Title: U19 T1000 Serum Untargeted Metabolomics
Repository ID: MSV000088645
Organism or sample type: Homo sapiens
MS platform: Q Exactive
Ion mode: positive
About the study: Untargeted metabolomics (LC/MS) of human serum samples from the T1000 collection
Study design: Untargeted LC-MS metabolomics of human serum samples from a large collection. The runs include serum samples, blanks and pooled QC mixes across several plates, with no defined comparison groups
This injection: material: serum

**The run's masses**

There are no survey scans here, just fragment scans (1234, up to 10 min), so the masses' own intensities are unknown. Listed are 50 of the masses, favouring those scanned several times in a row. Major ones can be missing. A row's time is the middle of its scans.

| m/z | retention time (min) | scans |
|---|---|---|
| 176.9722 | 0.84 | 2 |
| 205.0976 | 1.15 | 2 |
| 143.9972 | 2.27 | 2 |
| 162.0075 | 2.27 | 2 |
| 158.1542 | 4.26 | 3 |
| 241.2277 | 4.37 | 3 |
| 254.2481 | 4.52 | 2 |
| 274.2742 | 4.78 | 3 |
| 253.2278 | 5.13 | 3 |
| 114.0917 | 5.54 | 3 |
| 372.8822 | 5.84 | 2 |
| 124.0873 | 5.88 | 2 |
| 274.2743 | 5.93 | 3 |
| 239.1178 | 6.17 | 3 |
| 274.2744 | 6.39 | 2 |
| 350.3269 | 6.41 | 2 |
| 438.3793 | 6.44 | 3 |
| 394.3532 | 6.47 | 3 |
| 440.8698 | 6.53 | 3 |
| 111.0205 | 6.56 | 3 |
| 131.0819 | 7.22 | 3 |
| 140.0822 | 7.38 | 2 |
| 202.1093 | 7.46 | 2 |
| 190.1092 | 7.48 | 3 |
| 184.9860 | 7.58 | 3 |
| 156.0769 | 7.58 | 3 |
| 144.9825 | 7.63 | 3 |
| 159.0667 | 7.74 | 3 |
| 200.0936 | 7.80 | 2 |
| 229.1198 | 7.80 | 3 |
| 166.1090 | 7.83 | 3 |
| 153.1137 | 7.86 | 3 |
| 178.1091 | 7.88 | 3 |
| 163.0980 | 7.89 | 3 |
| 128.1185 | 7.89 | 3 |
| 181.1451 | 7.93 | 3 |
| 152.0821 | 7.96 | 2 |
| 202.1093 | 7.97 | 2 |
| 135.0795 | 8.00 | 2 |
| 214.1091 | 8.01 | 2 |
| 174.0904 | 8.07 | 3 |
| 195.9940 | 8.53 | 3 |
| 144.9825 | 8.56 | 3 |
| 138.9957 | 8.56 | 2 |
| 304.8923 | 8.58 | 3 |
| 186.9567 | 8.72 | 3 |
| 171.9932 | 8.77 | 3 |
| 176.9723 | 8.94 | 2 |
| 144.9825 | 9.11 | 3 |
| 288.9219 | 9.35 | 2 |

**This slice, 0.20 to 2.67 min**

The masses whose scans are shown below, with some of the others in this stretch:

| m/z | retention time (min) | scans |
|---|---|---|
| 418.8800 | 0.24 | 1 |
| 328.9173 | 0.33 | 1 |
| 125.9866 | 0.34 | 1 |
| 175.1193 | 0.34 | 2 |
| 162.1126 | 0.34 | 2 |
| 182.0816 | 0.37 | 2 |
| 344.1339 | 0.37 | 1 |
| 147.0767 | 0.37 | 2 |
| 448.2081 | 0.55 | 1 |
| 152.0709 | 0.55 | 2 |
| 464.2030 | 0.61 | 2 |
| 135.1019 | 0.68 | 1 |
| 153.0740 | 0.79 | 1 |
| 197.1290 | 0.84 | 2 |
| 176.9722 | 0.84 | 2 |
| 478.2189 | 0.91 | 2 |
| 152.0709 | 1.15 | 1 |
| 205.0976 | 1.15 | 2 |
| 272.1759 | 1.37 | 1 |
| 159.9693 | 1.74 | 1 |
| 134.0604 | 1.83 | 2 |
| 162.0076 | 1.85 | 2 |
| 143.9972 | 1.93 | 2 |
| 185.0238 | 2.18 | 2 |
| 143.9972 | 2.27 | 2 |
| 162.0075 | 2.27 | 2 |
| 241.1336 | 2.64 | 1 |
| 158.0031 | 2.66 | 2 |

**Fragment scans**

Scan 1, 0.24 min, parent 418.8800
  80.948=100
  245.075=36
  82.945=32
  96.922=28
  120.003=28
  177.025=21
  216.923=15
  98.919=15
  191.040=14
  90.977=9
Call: Likely inorganic or metal-containing ion.

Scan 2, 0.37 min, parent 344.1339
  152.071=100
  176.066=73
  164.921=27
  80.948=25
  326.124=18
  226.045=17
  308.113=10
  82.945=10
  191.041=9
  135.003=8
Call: Tentative composition C15H22NO8+.

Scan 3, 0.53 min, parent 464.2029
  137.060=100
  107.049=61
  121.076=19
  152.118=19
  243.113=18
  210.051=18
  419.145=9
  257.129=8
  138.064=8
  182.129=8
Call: By mass alone: 152.118 C8H14N3+, 137.060 C8H9O2+, 121.076 C7H9N2+, 107.049 C7H7O+. Formula: undetermined. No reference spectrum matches.

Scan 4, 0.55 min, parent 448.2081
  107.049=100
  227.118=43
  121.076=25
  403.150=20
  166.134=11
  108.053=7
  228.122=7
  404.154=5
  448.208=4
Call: Likely CN(C)CCN(Cc1ccc(OC2OC(C(=O)O)C(O)C(O)C2O)cc1)c1ccccn1 or a close isomer (C22H29N3O7, [M+H]+).
Peaks: m/z 107.049 C7H7O+; m/z 121.076 C7H9N2+; m/z 166.134 C9H16N3+; m/z 227.118 C14H15N2O+; m/z 403.150 C20H23N2O7+ loss of C2H7N; m/z 448.208 C22H30N3O7+ (precursor)

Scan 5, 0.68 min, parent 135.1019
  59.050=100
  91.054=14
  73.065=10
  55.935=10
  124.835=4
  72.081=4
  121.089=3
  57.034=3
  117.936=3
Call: [M+H]+ of C6H14O3, probably Diglyme, COCCOCCOC. Class: Organooxygen compounds.
Chance of each structure for C6H14O3 [M+H]+: Diglyme, COCCOCCOC 71%; something else 29%
Peaks: m/z 59.050 C3H7O+ loss of C3H8O2; m/z 73.065 C4H9O+ loss of C2H6O2

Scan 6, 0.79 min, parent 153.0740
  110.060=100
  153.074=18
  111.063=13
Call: [M+H]+ of C8H9NO2, probably Acetaminophen, CC(=O)Nc1ccc(O)cc1. The selected precursor is its M+1 isotope peak.

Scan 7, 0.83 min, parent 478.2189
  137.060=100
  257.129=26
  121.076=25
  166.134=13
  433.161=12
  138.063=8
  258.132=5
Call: C23H32N3O8+; most likely C23H31N3O8 as [M+H]+. No structure assigned.
Peaks: m/z 121.076 C7H9N2+; m/z 137.060 C8H9O2+; m/z 166.134 C9H16N3+; m/z 257.129 C15H17N2O2+; m/z 433.161 C21H25N2O8+ loss of C2H7N

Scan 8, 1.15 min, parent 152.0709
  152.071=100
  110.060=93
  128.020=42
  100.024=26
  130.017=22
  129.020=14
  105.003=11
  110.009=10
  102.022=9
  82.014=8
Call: [M+H]+ of C8H9NO2, probably Acetaminophen, CC(=O)Nc1ccc(O)cc1.

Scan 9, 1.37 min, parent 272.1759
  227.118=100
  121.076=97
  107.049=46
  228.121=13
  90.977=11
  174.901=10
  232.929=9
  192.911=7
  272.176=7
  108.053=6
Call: Losses from the precursor: C2H7N to 227.118. By mass alone: 121.076 C7H9N2+, 107.049 C7H7O+. Ranked ion formulas (unconfirmed): C16H22N3O+, score 0.46. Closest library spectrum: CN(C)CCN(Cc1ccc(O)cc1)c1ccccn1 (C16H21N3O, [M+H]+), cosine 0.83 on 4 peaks; too weak to name it.

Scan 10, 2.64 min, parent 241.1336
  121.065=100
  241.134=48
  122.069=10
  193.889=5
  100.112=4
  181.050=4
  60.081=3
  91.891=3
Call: C15H17N2O+; most likely C15H16N2O as [M+H]+. No structure assigned.
Peaks: m/z 121.065 C8H9O+; m/z 241.134 C15H17N2O+ (precursor)

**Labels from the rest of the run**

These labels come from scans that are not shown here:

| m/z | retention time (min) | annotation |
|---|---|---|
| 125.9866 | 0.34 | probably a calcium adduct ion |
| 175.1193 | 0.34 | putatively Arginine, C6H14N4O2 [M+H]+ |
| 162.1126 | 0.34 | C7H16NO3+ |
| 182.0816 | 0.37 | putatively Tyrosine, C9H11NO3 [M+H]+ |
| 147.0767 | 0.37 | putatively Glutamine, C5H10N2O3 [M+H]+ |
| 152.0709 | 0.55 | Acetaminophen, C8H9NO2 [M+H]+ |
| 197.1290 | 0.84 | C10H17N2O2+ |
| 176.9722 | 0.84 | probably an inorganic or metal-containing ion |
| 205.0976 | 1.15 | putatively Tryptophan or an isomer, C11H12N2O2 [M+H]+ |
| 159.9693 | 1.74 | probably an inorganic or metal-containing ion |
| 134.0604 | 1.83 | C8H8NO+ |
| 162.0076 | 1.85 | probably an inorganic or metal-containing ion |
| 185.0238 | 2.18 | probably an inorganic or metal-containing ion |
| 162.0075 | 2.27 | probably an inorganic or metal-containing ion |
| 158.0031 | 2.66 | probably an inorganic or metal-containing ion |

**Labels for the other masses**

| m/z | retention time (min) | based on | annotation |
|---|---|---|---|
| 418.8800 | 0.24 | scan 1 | probably an inorganic or metal-containing ion |
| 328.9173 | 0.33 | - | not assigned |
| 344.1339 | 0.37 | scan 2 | tentatively C15H22NO8+ |
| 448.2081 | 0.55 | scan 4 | likely CN(C)CCN(Cc1ccc(OC2OC(C(=O)O)C(O)C(O)C2O)cc1)c1ccccn1 or an isomer, C22H29N3O7 [M+H]+ |
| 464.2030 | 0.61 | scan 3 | not assigned |
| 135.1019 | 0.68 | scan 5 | likely Diglyme, C6H14O3 [M+H]+, usually a lab contaminant |
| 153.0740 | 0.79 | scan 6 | perhaps an isotope peak of C8H10NO2+ |
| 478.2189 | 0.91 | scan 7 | probably C23H31N3O8 [M+H]+ |
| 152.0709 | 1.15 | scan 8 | likely Acetaminophen, C8H9NO2 [M+H]+ |
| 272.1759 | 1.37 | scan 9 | not assigned |
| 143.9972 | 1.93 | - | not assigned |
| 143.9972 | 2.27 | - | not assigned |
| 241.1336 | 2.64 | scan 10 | probably C15H16N2O [M+H]+ |